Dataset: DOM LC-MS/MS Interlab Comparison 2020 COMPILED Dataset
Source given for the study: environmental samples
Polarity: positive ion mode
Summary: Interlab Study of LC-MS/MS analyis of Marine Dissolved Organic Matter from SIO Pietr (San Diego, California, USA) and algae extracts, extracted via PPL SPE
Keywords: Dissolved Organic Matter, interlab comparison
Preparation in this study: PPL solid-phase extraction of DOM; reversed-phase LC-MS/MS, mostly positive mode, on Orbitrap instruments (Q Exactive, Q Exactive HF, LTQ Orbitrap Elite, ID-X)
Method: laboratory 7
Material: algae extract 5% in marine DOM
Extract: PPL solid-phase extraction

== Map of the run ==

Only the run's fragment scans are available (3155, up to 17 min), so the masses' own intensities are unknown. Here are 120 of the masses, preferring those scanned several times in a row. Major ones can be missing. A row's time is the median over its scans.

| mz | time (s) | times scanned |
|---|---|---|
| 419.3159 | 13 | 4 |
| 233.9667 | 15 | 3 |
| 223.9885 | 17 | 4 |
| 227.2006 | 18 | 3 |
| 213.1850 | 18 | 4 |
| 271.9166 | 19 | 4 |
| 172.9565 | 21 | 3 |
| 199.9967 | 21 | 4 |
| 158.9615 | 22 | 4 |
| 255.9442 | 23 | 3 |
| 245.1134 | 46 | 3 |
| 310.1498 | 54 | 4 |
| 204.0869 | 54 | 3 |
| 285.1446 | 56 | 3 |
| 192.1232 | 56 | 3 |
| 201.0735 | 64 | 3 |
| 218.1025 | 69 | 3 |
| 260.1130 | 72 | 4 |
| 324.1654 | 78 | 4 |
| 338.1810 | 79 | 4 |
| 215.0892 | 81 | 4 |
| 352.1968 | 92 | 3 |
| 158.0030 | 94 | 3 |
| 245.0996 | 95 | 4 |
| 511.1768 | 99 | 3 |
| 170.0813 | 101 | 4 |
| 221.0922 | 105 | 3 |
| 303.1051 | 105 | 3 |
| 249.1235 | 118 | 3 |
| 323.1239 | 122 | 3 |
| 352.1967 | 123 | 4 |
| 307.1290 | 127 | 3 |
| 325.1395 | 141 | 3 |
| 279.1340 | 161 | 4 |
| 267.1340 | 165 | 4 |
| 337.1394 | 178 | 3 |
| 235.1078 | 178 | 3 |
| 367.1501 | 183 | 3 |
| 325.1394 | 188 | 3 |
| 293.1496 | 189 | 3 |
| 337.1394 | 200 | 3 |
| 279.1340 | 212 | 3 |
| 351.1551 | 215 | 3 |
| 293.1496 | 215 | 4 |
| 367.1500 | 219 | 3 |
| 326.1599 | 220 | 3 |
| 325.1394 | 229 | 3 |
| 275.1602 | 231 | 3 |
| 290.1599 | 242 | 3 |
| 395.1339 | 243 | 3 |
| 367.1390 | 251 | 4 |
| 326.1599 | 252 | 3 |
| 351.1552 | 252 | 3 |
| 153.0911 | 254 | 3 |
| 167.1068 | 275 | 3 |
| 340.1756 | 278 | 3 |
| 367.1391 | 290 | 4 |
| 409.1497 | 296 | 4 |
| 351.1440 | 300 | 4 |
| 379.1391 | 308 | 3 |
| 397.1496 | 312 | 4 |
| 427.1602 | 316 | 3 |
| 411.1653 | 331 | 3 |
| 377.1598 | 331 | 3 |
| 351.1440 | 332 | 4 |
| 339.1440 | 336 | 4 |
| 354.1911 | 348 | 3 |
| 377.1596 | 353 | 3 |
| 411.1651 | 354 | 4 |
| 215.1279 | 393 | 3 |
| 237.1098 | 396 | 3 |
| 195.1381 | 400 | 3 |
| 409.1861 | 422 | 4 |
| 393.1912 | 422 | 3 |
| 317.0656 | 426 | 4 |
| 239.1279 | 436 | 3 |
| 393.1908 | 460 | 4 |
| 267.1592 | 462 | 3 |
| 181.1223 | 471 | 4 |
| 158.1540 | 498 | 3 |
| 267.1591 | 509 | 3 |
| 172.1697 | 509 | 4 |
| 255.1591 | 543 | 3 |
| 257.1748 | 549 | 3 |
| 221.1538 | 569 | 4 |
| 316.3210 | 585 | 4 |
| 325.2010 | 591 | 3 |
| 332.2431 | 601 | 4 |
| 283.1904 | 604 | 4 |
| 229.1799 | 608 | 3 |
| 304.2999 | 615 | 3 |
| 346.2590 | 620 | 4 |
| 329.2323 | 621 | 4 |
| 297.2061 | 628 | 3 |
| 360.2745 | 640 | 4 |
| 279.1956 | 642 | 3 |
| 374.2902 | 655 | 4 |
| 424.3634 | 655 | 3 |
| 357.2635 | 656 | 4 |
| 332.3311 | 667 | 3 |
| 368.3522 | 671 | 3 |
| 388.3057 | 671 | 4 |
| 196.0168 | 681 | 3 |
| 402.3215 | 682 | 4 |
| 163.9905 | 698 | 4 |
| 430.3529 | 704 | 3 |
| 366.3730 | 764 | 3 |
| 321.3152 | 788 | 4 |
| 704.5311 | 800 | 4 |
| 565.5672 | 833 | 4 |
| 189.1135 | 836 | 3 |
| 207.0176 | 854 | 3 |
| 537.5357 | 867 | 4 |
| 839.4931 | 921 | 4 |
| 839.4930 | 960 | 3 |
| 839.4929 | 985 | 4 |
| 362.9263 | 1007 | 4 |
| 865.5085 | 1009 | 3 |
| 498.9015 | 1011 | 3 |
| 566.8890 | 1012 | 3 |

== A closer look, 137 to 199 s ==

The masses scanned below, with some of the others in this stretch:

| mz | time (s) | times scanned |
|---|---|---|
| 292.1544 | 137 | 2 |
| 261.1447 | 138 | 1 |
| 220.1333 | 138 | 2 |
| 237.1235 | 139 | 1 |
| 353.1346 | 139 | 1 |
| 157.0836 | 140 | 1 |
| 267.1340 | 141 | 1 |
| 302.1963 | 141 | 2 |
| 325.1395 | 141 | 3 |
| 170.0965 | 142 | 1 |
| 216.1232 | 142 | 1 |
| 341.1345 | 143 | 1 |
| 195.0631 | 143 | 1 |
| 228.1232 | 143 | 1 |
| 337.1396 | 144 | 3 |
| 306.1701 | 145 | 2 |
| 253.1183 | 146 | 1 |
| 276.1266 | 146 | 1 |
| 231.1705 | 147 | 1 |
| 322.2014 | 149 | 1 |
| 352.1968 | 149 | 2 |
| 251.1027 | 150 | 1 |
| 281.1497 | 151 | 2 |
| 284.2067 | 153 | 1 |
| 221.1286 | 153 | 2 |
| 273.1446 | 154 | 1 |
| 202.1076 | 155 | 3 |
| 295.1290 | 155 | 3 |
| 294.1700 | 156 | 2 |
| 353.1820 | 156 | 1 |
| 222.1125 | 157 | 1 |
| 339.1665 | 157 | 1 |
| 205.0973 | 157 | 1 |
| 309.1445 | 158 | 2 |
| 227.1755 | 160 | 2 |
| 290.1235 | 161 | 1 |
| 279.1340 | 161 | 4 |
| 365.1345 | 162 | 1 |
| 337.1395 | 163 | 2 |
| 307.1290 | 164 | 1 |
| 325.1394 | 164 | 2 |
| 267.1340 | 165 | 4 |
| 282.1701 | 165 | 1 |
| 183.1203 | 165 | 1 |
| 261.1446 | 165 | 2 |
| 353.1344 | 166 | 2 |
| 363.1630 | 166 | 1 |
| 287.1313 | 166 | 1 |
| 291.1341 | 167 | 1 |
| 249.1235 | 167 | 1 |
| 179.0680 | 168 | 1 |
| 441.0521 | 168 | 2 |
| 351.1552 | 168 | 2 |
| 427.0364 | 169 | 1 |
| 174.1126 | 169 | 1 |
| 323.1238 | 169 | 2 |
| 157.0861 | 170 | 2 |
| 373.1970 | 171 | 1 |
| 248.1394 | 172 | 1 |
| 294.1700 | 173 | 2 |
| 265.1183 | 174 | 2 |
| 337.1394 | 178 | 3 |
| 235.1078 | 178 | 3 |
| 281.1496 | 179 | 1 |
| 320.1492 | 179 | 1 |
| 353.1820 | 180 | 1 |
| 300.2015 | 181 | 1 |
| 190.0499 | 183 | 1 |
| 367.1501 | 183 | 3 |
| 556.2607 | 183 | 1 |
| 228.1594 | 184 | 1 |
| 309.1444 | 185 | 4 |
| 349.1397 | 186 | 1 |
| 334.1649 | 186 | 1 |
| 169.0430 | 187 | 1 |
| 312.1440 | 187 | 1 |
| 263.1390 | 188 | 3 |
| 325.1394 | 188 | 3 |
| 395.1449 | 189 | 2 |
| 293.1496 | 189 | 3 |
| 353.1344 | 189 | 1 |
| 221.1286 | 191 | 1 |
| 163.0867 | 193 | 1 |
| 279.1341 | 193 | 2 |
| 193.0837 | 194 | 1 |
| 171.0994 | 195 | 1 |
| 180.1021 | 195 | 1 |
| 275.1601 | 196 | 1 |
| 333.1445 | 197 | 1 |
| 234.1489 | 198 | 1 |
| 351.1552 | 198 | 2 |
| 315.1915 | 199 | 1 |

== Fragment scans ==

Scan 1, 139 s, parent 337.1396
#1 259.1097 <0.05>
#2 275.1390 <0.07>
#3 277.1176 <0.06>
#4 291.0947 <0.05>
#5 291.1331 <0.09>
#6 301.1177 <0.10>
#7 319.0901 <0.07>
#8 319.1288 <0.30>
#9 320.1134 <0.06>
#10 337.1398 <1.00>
Ion formula probably C16H21N2O6+.

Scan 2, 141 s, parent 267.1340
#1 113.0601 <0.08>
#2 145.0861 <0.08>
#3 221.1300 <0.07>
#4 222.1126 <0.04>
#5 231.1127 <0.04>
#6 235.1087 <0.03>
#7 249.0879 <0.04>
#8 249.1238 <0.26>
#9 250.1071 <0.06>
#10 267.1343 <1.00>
Ion C13H19N2O4+, likely [M+H]+ of C13H18N2O4; structure open.
Peak assignments: m/z 113.0601 C6H9O2+ | m/z 145.0861 C7H13O3+ | m/z 221.1300 C12H17N2O2+ (loss of CH2O2) | m/z 222.1126 C12H16NO3+ (loss of CH3NO) | m/z 231.1127 C13H15N2O2+ (loss of 2 H2O) | m/z 235.1087 C12H15N2O3+ (loss of CH4O) | m/z 249.1238 C13H17N2O3+ (loss of H2O) | m/z 267.1343 C13H19N2O4+ (precursor)
Chance of each structure for C13H18N2O4 [M+H]+: COc1cc(OC)nc(C2CCCCC2C(=O)O)n1 29% | something else 71%

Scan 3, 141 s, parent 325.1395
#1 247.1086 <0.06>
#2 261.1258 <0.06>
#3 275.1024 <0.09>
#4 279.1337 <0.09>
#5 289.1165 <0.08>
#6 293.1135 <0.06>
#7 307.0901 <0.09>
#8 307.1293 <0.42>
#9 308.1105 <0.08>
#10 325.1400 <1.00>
Ion C15H21N2O6+, likely [M+H]+ of C15H20N2O6; structure open.
Peak assignments: m/z 247.1086 C13H15N2O3+ (loss of C2H6O3) | m/z 293.1135 C14H17N2O5+ (loss of CH4O) | m/z 307.1293 C15H19N2O5+ (loss of H2O) | m/z 325.1400 C15H21N2O6+ (precursor)

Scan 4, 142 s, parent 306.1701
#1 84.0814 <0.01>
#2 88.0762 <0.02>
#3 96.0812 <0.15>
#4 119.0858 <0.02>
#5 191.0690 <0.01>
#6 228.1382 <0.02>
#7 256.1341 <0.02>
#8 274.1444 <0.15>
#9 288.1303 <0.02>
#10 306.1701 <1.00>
Ion C17H24NO4+, likely [M+H]+ of C17H23NO4; structure open.
Peak assignments: m/z 84.0814 C5H10N+ | m/z 88.0762 C4H10NO+ | m/z 96.0812 C6H10N+ | m/z 119.0858 C9H11+ | m/z 228.1382 C15H18NO+ (loss of C2H6O3) | m/z 256.1341 C16H18NO2+ | m/z 274.1444 C16H20NO3+ (loss of CH4O) | m/z 306.1701 C17H24NO4+ (precursor)
Chance of each structure for C17H23NO4 [M+H]+: COC1CC=C2CCN3CCCC4(O)COC(=O)C=C4C23C1 18% | something else 82%

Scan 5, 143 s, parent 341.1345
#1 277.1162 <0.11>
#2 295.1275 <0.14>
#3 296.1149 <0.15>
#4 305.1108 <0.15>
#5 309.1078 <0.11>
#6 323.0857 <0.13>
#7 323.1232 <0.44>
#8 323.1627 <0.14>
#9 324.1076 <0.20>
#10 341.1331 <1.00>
Neutral losses: CH3NO to 296.1149. No confident formula. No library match.

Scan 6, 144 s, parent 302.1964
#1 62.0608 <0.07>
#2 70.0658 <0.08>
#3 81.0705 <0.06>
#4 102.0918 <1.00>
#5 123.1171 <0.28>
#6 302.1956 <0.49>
[M+H]+ of C15H27NO5; best candidate, uncertain: CC1(C)CC(OC(=O)CCC(=O)O)CC(C)(C)N1CCO.
Peak assignments: m/z 62.0608 C2H8NO+ | m/z 70.0658 C4H8N+ | m/z 81.0705 C6H9+ | m/z 102.0918 C5H12NO+ | m/z 123.1171 C9H15+ | m/z 302.1956 C15H28NO5+ (precursor)
Chance of each structure for C15H27NO5 [M+H]+: CC1(C)CC(OC(=O)CCC(=O)O)CC(C)(C)N1CCO 64% | CC1(C)CC(O)CC(C)(C)N1CCOC(=O)CCC(=O)O 5% | CCON1C(C)(C)CC(OC(=O)CCC(=O)O)CC1(C)C 4% | CC(O)N1C(C)(C)CC(OC(=O)CCC(=O)O)CC1(C)C 3% | something else 24%

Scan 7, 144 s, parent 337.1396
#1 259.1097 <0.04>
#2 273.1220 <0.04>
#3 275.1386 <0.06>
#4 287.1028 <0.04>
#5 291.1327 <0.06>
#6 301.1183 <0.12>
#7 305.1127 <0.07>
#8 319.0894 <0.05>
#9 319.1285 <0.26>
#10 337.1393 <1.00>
Ion formula C16H21N2O6+; adduct and structure open.

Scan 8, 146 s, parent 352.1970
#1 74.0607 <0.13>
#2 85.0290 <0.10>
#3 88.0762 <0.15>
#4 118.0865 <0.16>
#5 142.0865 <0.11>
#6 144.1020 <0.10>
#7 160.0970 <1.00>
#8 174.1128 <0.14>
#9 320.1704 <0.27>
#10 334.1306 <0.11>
Ion C15H30NO8+, likely [M+H]+ of C15H29NO8; structure open. Class: Organooxygen compounds.
Peak assignments: m/z 74.0607 C3H8NO+ | m/z 85.0290 C4H5O2+ | m/z 88.0762 C4H10NO+ | m/z 118.0865 C5H12NO2+ | m/z 142.0865 C7H12NO2+ | m/z 144.1020 C7H14NO2+ | m/z 160.0970 C7H14NO3+ | m/z 174.1128 C8H16NO3+ | m/z 320.1704 C14H26NO7+ (loss of CH4O)

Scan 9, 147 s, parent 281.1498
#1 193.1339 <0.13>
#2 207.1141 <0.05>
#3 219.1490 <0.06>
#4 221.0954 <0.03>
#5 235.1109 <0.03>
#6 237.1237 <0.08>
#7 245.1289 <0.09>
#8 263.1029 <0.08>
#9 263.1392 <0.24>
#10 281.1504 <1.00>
Ion formula C14H21N2O4+; adduct and structure open.
Peak assignments: m/z 193.1339 C11H17N2O+ (loss of C3H4O3) | m/z 207.1141 C11H15N2O2+ (loss of C3H6O2) | m/z 219.1490 C13H19N2O+ (loss of CH2O3) | m/z 237.1237 C12H17N2O3+ (loss of C2H4O) | m/z 245.1289 C14H17N2O2+ (loss of 2 H2O) | m/z 263.1392 C14H19N2O3+ (loss of H2O) | m/z 281.1504 C14H21N2O4+ (precursor)

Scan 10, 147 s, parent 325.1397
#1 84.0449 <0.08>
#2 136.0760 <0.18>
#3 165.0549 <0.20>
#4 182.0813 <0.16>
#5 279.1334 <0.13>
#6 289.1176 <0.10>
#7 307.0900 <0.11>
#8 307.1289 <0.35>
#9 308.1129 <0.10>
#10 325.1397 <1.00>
Ion C15H21N2O6+, likely [M+H]+ of C15H20N2O6; structure open. Class: Carboxylic acids and derivatives.
Peak assignments: m/z 84.0449 C4H6NO+ | m/z 136.0760 C8H10NO+ | m/z 165.0549 C9H9O3+ | m/z 182.0813 C9H12NO3+ | m/z 307.1289 C15H19N2O5+ (loss of H2O) | m/z 308.1129 C15H18NO6+ (loss of NH3) | m/z 325.1397 C15H21N2O6+ (precursor)

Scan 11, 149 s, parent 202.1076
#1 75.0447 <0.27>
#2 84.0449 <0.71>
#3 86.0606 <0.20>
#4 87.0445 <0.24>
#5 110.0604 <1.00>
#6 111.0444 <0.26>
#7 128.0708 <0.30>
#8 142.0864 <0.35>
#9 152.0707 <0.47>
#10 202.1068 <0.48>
Ion formula C9H16NO4+; adduct and structure open.
Peak assignments: m/z 75.0447 C3H7O2+ | m/z 84.0449 C4H6NO+ | m/z 86.0606 C4H8NO+ | m/z 87.0445 C4H7O2+ | m/z 110.0604 C6H8NO+ (loss of C3H8O3) | m/z 111.0444 C6H7O2+ (loss of C3H9NO2) | m/z 128.0708 C6H10NO2+ (loss of C3H6O2) | m/z 142.0864 C7H12NO2+ (loss of C2H4O2) | m/z 152.0707 C8H10NO2+ | m/z 202.1068 C9H16NO4+ (precursor)

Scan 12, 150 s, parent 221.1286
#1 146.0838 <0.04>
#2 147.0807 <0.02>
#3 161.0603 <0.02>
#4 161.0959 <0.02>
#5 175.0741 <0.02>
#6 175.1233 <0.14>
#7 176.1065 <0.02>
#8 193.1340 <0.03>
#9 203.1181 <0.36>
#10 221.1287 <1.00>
Ion C12H17N2O2+, likely [M+H]+ of C12H16N2O2; structure open.
Peak assignments: m/z 147.0807 C10H11O+ (loss of C2H6N2O) | m/z 161.0603 C10H9O2+ (loss of C2H8N2) | m/z 161.0959 C11H13O+ (loss of CH4N2O) | m/z 175.1233 C11H15N2+ (loss of CH2O2) | m/z 193.1340 C11H17N2O+ (loss of CO) | m/z 203.1181 C12H15N2O+ (loss of H2O) | m/z 221.1287 C12H17N2O2+ (precursor)

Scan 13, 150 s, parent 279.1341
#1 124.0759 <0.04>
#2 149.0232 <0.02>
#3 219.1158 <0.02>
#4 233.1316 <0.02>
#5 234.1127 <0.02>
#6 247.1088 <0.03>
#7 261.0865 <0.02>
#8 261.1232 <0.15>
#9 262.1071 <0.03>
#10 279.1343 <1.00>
Ion formula C14H19N2O4+; adduct and structure open. May be an in-source fragment.

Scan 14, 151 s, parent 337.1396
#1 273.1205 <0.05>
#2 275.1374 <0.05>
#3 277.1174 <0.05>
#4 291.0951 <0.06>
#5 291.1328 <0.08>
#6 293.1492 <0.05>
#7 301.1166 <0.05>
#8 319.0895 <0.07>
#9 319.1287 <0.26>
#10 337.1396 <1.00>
Ion formula C16H21N2O6+; adduct and structure open.

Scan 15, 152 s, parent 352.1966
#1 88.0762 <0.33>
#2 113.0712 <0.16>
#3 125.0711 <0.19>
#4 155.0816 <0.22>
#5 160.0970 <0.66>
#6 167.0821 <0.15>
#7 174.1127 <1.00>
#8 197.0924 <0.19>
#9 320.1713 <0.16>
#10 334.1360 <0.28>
Ion C15H30NO8+, likely [M+H]+ of C15H29NO8; structure open. Class: Organooxygen compounds.
Peak assignments: m/z 88.0762 C4H10NO+ | m/z 160.0970 C7H14NO3+ | m/z 174.1127 C8H16NO3+ | m/z 320.1713 C14H26NO7+ (loss of CH4O)

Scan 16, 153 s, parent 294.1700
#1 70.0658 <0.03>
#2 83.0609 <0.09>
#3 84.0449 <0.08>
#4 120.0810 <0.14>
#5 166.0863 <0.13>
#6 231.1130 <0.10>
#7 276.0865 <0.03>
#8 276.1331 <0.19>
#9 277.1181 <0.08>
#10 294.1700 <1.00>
Ion formula C16H24NO4+; adduct and structure open. A better scan would help confirm this.

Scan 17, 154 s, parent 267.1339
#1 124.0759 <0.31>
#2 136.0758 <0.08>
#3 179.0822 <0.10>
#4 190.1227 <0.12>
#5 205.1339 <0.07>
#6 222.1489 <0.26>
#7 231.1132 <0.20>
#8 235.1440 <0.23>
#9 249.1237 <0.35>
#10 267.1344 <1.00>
Ion formula C13H19N2O4+; adduct and structure open.
Peak assignments: m/z 124.0759 C7H10NO+ | m/z 136.0758 C8H10NO+ | m/z 179.0822 C9H11N2O2+ (loss of C4H8O2) | m/z 190.1227 C12H16NO+ (loss of CH3NO3) | m/z 205.1339 C12H17N2O+ (loss of CH2O3) | m/z 231.1132 C13H15N2O2+ (loss of 2 H2O) | m/z 249.1237 C13H17N2O3+ (loss of H2O) | m/z 267.1344 C13H19N2O4+ (precursor)

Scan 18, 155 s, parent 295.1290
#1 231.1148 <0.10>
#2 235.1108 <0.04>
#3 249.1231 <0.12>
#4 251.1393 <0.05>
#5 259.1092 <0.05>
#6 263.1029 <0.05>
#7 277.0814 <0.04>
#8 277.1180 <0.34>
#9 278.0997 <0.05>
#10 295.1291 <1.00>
Ion formula C14H19N2O5+; adduct and structure open.

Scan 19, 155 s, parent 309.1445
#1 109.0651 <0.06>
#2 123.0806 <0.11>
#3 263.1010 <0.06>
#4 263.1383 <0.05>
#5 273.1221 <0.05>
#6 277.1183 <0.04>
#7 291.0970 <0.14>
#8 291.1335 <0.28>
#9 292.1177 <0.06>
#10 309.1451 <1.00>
Ion formula C15H21N2O5+; adduct and structure open.

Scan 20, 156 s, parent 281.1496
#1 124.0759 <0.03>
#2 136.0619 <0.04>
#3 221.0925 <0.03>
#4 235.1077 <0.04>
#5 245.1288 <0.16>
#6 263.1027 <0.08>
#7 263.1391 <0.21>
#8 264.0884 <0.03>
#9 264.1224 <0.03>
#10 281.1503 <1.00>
Ion formula C14H21N2O4+; adduct and structure open.
Peak assignments: m/z 124.0759 C7H10NO+ | m/z 221.0925 C11H13N2O3+ (loss of C3H8O) | m/z 235.1077 C12H15N2O3+ (loss of C2H6O) | m/z 245.1288 C14H17N2O2+ (loss of 2 H2O) | m/z 263.1391 C14H19N2O3+ (loss of H2O) | m/z 281.1503 C14H21N2O4+ (precursor)

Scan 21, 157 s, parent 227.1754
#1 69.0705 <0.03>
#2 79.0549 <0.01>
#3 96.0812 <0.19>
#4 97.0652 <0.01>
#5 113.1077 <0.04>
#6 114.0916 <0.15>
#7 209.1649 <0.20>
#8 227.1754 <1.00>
Ion formula C12H23N2O2+; adduct and structure open.
Peak assignments: m/z 69.0705 C5H9+ | m/z 79.0549 C6H7+ | m/z 96.0812 C6H10N+ | m/z 97.0652 C6H9O+ | m/z 113.1077 C6H13N2+ | m/z 114.0916 C6H12NO+ | m/z 209.1649 C12H21N2O+ (loss of H2O) | m/z 227.1754 C12H23N2O2+ (precursor)

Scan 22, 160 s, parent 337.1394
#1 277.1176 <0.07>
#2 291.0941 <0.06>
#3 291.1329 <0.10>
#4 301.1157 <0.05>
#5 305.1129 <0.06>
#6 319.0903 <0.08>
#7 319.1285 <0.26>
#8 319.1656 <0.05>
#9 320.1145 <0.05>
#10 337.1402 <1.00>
Ion formula probably C16H21N2O6+.

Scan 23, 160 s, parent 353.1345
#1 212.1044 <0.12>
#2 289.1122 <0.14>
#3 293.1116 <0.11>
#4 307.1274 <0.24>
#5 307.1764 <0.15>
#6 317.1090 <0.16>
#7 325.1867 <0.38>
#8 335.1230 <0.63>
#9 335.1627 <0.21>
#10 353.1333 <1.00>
Ion formula C16H21N2O7+; adduct and structure open. A better scan would help confirm this.

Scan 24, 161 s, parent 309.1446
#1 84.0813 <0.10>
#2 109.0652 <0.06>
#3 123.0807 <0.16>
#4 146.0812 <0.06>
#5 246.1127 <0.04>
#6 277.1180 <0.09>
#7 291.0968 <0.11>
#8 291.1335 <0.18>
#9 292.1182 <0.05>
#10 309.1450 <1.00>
Ion formula C15H21N2O5+; adduct and structure open.
Peak assignments: m/z 84.0813 C5H10N+ | m/z 109.0652 C7H9O+ | m/z 123.0807 C8H11O+ | m/z 146.0812 C6H12NO3+ | m/z 246.1127 C14H16NO3+ (loss of CH5NO2) | m/z 292.1182 C15H18NO5+ (loss of NH3) | m/z 309.1450 C15H21N2O5+ (precursor)

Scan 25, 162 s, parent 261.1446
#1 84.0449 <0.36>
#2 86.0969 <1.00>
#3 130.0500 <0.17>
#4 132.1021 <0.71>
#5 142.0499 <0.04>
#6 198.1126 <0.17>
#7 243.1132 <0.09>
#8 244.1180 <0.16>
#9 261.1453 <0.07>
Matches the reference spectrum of gamma-Glutamylleucine. Formula C11H20N2O5, ion [M+H]+, structure CC(C)CC(NC(=O)CCC(N)C(=O)O)C(=O)O. Regioisomers cannot be ruled out by MS2. Class: Organic acids and derivatives > Carboxylic acids and derivatives.
Peak assignments: m/z 84.0449 C4H6NO+ | m/z 86.0969 C5H12N+ | m/z 130.0500 C5H8NO3+ | m/z 132.1021 C6H14NO2+ | m/z 142.0499 C6H8NO3+ | m/z 198.1126 C10H16NO3+ (loss of CH5NO2) | m/z 244.1180 C11H18NO5+ (loss of NH3) | m/z 261.1453 C11H21N2O5+ (precursor)

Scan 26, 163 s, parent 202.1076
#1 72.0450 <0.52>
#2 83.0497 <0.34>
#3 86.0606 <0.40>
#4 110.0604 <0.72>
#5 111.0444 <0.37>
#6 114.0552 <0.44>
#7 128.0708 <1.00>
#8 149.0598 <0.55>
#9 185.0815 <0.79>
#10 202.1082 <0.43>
Ion formula C9H16NO4+; adduct and structure open.
Peak assignments: m/z 72.0450 C3H6NO+ | m/z 83.0497 C5H7O+ | m/z 86.0606 C4H8NO+ | m/z 110.0604 C6H8NO+ (loss of C3H8O3) | m/z 111.0444 C6H7O2+ (loss of C3H9NO2) | m/z 114.0552 C5H8NO2+ (loss of C4H8O2) | m/z 128.0708 C6H10NO2+ (loss of C3H6O2) | m/z 149.0598 C9H9O2+ (loss of 2 H2O + NH3) | m/z 185.0815 C9H13O4+ (loss of NH3) | m/z 202.1082 C9H16NO4+ (precursor)

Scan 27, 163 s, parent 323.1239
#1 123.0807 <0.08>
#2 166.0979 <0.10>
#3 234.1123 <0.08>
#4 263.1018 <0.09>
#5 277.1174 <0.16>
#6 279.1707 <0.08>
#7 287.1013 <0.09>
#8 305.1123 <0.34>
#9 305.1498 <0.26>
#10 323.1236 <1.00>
Ion formula C15H19N2O6+; adduct and structure open.

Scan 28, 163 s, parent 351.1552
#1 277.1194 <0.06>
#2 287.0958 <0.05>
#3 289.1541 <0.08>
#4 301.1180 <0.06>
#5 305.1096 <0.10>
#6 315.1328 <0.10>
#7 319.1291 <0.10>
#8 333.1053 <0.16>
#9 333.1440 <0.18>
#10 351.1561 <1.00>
Ion formula C17H23N2O6+; adduct and structure open. A better scan would help confirm this.

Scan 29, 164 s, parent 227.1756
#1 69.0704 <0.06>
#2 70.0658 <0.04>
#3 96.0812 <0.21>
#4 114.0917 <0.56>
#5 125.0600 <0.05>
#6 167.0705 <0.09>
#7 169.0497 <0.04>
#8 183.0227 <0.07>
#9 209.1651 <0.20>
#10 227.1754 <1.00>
Ion formula C12H23N2O2+; adduct and structure open.
Peak assignments: m/z 69.0704 C5H9+ | m/z 70.0658 C4H8N+ | m/z 96.0812 C6H10N+ | m/z 114.0917 C6H12NO+ | m/z 125.0600 C7H9O2+ | m/z 209.1651 C12H21N2O+ (loss of H2O) | m/z 227.1754 C12H23N2O2+ (precursor)

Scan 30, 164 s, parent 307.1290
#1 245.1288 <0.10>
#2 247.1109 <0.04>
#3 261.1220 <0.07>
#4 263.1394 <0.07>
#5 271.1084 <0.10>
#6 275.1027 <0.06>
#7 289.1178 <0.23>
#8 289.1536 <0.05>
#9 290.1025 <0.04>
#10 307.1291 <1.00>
Ion formula C15H19N2O5+; adduct and structure open.

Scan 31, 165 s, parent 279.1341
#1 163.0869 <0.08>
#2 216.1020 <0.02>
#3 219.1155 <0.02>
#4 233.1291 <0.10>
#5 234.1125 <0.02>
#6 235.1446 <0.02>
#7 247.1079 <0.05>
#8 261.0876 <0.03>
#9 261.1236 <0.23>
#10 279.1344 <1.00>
Ion formula C14H19N2O4+; adduct and structure open.
Peak assignments: m/z 163.0869 C9H11N2O+ | m/z 216.1020 C13H14NO2+ (loss of CH5NO2) | m/z 233.1291 C13H17N2O2+ (loss of CH2O2) | m/z 234.1125 C13H16NO3+ (loss of CH3NO) | m/z 235.1446 C13H19N2O2+ (loss of CO2) | m/z 247.1079 C13H15N2O3+ (loss of CH4O) | m/z 261.1236 C14H17N2O3+ (loss of H2O) | m/z 279.1344 C14H19N2O4+ (precursor)

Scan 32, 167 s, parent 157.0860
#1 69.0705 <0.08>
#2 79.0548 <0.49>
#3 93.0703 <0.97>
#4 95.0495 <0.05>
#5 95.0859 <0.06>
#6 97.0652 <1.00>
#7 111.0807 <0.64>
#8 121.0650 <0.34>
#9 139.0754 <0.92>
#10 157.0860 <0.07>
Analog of Terrein (CC=CC1=CC(=O)C(O)C1O); mass difference +2.0157, +H2. Ion C8H13O3+, neutral C8H12O3. The formula is firmer than the structure.
Peak assignments: m/z 79.0548 C6H7+ (loss of C2H6O3) | m/z 93.0703 C7H9+ (loss of CH2O2 + H2O) | m/z 95.0495 C6H7O+ (loss of C2H6O2) | m/z 95.0859 C7H11+ (loss of CH2O3) | m/z 97.0652 C6H9O+ (loss of C2H4O2) | m/z 111.0807 C7H11O+ (loss of CH2O2) | m/z 121.0650 C8H9O+ (loss of 2 H2O) | m/z 139.0754 C8H11O2+ (loss of H2O) | m/z 157.0860 C8H13O3+ (precursor)

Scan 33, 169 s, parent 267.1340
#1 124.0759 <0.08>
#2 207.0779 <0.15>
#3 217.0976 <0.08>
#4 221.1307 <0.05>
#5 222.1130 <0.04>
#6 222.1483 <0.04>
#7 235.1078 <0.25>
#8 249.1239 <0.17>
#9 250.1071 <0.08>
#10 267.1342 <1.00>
Ion formula C13H19N2O4+; adduct and structure open.
Peak assignments: m/z 124.0759 C7H10NO+ | m/z 207.0779 C10H11N2O3+ (loss of C3H8O) | m/z 217.0976 C12H13N2O2+ | m/z 222.1130 C12H16NO3+ (loss of CH3NO) | m/z 235.1078 C12H15N2O3+ (loss of CH4O) | m/z 249.1239 C13H17N2O3+ (loss of H2O) | m/z 267.1342 C13H19N2O4+ (precursor)

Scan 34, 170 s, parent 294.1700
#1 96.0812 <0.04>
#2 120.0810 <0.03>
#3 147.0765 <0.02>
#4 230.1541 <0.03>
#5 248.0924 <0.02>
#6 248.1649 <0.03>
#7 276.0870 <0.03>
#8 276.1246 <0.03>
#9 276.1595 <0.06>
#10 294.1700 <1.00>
Ion formula C16H24NO4+; adduct and structure open.
Peak assignments: m/z 96.0812 C6H10N+ | m/z 120.0810 C8H10N+ | m/z 230.1541 C15H20NO+ (loss of CH2O2 + H2O) | m/z 248.1649 C15H22NO2+ (loss of CH2O2) | m/z 276.1595 C16H22NO3+ (loss of H2O) | m/z 294.1700 C16H24NO4+ (precursor)

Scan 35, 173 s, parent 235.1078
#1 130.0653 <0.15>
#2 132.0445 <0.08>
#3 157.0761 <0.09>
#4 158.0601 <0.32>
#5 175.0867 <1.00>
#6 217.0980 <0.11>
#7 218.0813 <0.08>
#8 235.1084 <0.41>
Ion formula C12H15N2O3+; adduct and structure open.
Peak assignments: m/z 130.0653 C9H8N+ | m/z 132.0445 C8H6NO+ | m/z 157.0761 C10H9N2+ (loss of C2H6O3) | m/z 158.0601 C10H8NO+ (loss of C2H7NO2) | m/z 175.0867 C10H11N2O+ (loss of C2H4O2) | m/z 217.0980 C12H13N2O2+ (loss of H2O) | m/z 218.0813 C12H12NO3+ (loss of NH3) | m/z 235.1084 C12H15N2O3+ (precursor)

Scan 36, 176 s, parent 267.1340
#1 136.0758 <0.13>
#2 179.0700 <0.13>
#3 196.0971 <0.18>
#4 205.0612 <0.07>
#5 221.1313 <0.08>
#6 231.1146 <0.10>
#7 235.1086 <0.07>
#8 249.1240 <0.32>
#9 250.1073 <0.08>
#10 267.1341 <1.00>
Ion formula C13H19N2O4+; adduct and structure open.
Peak assignments: m/z 136.0758 C8H10NO+ | m/z 179.0700 C10H11O3+ (loss of C3H8N2O) | m/z 196.0971 C10H14NO3+ (loss of C3H5NO) | m/z 205.0612 C10H9N2O3+ | m/z 235.1086 C12H15N2O3+ (loss of CH4O) | m/z 249.1240 C13H17N2O3+ (loss of H2O) | m/z 250.1073 C13H16NO4+ (loss of NH3) | m/z 267.1341 C13H19N2O4+ (precursor)
Chance of each structure for C13H18N2O4 [M+H]+: jenamidine B, CC(=CC(C)O)C1=CC(=O)N2CCCC(=O)C2(O)N1 8% | 2-(4-aminobutanoylamino)-3-(4-hydroxyphenyl)propanoic acid, NCCCC(=O)NC(Cc1ccc(O)cc1)C(=O)O 6% | something else 86%

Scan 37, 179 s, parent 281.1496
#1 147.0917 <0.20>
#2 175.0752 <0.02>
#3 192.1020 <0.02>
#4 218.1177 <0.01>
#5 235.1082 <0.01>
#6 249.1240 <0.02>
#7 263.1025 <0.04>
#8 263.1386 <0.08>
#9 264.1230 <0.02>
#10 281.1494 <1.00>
Ion formula C14H21N2O4+; adduct and structure open.
Peak assignments: m/z 147.0917 C9H11N2+ | m/z 175.0752 C11H11O2+ | m/z 192.1020 C11H14NO2+ (loss of C3H7NO2) | m/z 218.1177 C13H16NO2+ (loss of CH5NO2) | m/z 235.1082 C12H15N2O3+ (loss of C2H6O) | m/z 249.1240 C13H17N2O3+ (loss of CH4O) | m/z 264.1230 C14H18NO4+ (loss of NH3) | m/z 281.1494 C14H21N2O4+ (precursor)

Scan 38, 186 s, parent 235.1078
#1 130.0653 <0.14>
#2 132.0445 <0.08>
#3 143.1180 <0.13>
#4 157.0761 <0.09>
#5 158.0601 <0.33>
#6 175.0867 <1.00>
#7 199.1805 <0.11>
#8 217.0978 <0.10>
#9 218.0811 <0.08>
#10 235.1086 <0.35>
Ion C12H15N2O3+, likely [M+H]+ of C12H14N2O3; structure open.
Peak assignments: m/z 130.0653 C9H8N+ | m/z 132.0445 C8H6NO+ | m/z 157.0761 C10H9N2+ (loss of C2H6O3) | m/z 158.0601 C10H8NO+ (loss of C2H7NO2) | m/z 175.0867 C10H11N2O+ (loss of C2H4O2) | m/z 217.0978 C12H13N2O2+ (loss of H2O) | m/z 218.0811 C12H12NO3+ (loss of NH3) | m/z 235.1086 C12H15N2O3+ (precursor)
Chance of each structure for C12H14N2O3 [M+H]+: COC(=O)C(N)CC1C(=O)Nc2ccccc21 (in silico) 15% | COC(=O)CC1c2ccccc2NC(=O)C1N 5% | COC(=O)C1CC2c3ccccc3NOC2N1 5% | COC(=O)C1CC2(O)c3ccccc3NC2N1 5% | something else 70%

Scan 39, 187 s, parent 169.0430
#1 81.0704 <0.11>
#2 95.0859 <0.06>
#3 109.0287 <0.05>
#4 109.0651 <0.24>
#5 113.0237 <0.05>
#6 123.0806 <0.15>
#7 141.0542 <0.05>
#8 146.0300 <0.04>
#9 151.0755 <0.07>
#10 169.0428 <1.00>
Fragments with one fitting formula: 109.0651 C7H9O+, 81.0704 C6H9+. No confident formula. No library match.

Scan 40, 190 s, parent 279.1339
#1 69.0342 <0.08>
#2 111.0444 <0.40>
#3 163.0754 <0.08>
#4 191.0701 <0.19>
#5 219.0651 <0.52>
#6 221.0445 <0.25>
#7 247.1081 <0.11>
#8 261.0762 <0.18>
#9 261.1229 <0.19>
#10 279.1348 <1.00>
Ion formula C14H19N2O4+; adduct and structure open.
Peak assignments: m/z 69.0342 C4H5O+ | m/z 111.0444 C6H7O2+ | m/z 163.0754 C10H11O2+ | m/z 191.0701 C11H11O3+ (loss of C3H8N2O) | m/z 219.0651 C12H11O4+ (loss of C2H8N2) | m/z 247.1081 C13H15N2O3+ (loss of CH4O) | m/z 279.1348 C14H19N2O4+ (precursor)

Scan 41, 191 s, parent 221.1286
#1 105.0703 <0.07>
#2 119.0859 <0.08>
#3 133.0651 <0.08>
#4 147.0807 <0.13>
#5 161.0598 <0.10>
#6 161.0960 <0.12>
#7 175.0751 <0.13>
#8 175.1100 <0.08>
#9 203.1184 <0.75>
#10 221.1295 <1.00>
Ion C12H17N2O2+, likely [M+H]+ of C12H16N2O2; structure open.
Peak assignments: m/z 105.0703 C8H9+ | m/z 119.0859 C9H11+ | m/z 133.0651 C9H9O+ (loss of C3H8N2O) | m/z 147.0807 C10H11O+ (loss of C2H6N2O) | m/z 161.0598 C10H9O2+ (loss of C2H8N2) | m/z 161.0960 C11H13O+ (loss of CH4N2O) | m/z 175.0751 C11H11O2+ (loss of CH6N2) | m/z 203.1184 C12H15N2O+ (loss of H2O) | m/z 221.1295 C12H17N2O2+ (precursor)

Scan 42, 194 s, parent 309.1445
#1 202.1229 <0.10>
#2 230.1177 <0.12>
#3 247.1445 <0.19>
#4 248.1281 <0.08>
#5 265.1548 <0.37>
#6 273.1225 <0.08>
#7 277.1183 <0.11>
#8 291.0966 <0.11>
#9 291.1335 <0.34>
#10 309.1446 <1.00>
Ion formula C15H21N2O5+; adduct and structure open.
Peak assignments: m/z 202.1229 C13H16NO+ | m/z 230.1177 C14H16NO2+ (loss of CH5NO3) | m/z 247.1445 C14H19N2O2+ (loss of CH2O3) | m/z 248.1281 C14H18NO3+ (loss of CH3NO2) | m/z 265.1548 C14H21N2O3+ (loss of CO2) | m/z 277.1183 C14H17N2O4+ (loss of CH4O) | m/z 309.1446 C15H21N2O5+ (precursor)

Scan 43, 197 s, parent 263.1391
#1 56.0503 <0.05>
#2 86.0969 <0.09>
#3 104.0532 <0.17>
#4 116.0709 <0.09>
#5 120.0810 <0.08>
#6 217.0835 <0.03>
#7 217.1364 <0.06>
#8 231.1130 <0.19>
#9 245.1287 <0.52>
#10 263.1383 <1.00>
Ion formula C14H19N2O3+; adduct and structure open.
Peak assignments: m/z 56.0503 C3H6N+ | m/z 86.0969 C5H12N+ | m/z 116.0709 C5H10NO2+ | m/z 120.0810 C8H10N+ | m/z 231.1130 C13H15N2O2+ (loss of CH4O) | m/z 245.1287 C14H17N2O2+ (loss of H2O) | m/z 263.1383 C14H19N2O3+ (precursor)

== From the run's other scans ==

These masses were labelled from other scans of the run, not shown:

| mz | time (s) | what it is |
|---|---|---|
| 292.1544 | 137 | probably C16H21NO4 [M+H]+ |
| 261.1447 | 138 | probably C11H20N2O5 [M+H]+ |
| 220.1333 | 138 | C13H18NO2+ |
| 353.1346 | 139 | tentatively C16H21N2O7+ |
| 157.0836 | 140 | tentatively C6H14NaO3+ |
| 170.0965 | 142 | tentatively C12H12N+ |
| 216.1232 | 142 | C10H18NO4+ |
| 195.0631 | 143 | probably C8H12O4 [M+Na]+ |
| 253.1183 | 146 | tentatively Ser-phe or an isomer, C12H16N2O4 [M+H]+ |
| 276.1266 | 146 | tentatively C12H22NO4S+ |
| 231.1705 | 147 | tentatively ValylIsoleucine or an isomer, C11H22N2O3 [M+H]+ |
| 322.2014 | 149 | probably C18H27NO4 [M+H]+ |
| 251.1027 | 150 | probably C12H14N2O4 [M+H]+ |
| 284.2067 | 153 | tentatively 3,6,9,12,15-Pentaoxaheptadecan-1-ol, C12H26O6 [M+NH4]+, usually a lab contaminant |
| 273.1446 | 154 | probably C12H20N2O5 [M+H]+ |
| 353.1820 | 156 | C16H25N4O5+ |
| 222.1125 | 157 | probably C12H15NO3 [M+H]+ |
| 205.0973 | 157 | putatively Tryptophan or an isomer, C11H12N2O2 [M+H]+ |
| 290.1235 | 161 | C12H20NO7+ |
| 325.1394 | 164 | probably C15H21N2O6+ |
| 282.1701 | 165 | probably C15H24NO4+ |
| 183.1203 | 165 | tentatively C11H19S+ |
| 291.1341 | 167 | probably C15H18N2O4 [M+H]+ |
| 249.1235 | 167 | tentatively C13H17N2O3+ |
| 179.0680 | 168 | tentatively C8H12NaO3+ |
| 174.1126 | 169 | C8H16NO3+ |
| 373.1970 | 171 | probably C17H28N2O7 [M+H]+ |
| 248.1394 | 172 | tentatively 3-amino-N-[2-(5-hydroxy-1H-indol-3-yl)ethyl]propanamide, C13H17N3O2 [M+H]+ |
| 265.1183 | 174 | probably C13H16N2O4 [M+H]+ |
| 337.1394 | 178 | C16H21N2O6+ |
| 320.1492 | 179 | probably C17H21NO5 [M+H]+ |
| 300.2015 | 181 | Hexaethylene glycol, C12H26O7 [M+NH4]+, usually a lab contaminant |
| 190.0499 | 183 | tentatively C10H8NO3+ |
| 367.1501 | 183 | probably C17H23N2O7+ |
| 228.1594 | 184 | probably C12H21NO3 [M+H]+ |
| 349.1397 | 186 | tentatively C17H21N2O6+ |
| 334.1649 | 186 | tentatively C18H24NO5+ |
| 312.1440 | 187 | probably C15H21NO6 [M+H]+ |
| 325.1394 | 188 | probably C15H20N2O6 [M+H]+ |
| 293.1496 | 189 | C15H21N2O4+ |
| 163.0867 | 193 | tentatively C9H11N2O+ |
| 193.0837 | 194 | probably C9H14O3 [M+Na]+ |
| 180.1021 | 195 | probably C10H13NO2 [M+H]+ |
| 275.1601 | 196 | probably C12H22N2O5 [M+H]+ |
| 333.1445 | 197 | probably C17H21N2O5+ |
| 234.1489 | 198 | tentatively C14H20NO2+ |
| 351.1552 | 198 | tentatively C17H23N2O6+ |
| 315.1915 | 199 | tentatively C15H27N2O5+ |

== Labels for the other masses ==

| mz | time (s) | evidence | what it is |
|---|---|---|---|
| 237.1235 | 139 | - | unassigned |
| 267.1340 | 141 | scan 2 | probably C13H18N2O4 [M+H]+ |
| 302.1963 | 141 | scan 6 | tentatively CC1(C)CC(OC(=O)CCC(=O)O)CC(C)(C)N1CCO, C15H27NO5 [M+H]+, usually a lab contaminant |
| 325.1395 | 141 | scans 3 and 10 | probably C15H20N2O6 [M+H]+ |
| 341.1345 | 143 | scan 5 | unassigned |
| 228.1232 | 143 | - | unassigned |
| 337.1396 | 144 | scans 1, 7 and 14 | tentatively C16H21N2O6+ |
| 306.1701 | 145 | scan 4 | probably C17H23NO4 [M+H]+ |
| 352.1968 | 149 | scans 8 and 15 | probably C15H29NO8 [M+H]+ |
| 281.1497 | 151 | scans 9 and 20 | C14H21N2O4+ |
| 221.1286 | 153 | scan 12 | probably C12H16N2O2 [M+H]+ |
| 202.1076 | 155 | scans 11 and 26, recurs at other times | C9H16NO4+ (perhaps background, or a peak's tail) |
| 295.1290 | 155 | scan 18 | probably C14H19N2O5+ |
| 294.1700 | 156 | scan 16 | probably C16H24NO4+ |
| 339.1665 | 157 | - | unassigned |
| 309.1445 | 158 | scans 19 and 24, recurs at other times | probably C15H21N2O5+ (perhaps background, or a peak's tail) |
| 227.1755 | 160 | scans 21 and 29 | C12H23N2O2+ |
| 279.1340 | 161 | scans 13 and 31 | probably C14H19N2O4+ |
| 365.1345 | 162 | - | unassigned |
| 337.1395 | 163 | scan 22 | tentatively C16H21N2O6+ |
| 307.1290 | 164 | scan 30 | probably C15H19N2O5+ |
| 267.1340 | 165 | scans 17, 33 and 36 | C13H19N2O4+ |
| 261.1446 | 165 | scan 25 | putatively gamma-Glutamylleucine or an isomer, C11H20N2O5 [M+H]+ |
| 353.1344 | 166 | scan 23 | probably C16H21N2O7+ |
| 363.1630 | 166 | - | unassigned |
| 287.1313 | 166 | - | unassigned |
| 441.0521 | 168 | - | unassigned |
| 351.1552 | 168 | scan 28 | probably C17H23N2O6+ |
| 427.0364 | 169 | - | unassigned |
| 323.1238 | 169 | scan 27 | probably C15H19N2O6+ |
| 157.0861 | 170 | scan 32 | C8H13O3+ |
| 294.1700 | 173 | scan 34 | C16H24NO4+ |
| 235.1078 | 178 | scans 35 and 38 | probably C12H14N2O3 [M+H]+ |
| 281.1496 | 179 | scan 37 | C14H21N2O4+ |
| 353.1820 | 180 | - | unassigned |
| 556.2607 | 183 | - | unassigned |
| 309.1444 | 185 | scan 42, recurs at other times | C15H21N2O5+ (perhaps background, or a peak's tail) |
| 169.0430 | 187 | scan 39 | unassigned |
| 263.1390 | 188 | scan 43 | C14H19N2O3+ |
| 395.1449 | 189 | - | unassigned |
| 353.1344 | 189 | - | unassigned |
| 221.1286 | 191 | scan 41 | probably C12H16N2O2 [M+H]+ |
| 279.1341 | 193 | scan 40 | C14H19N2O4+ |
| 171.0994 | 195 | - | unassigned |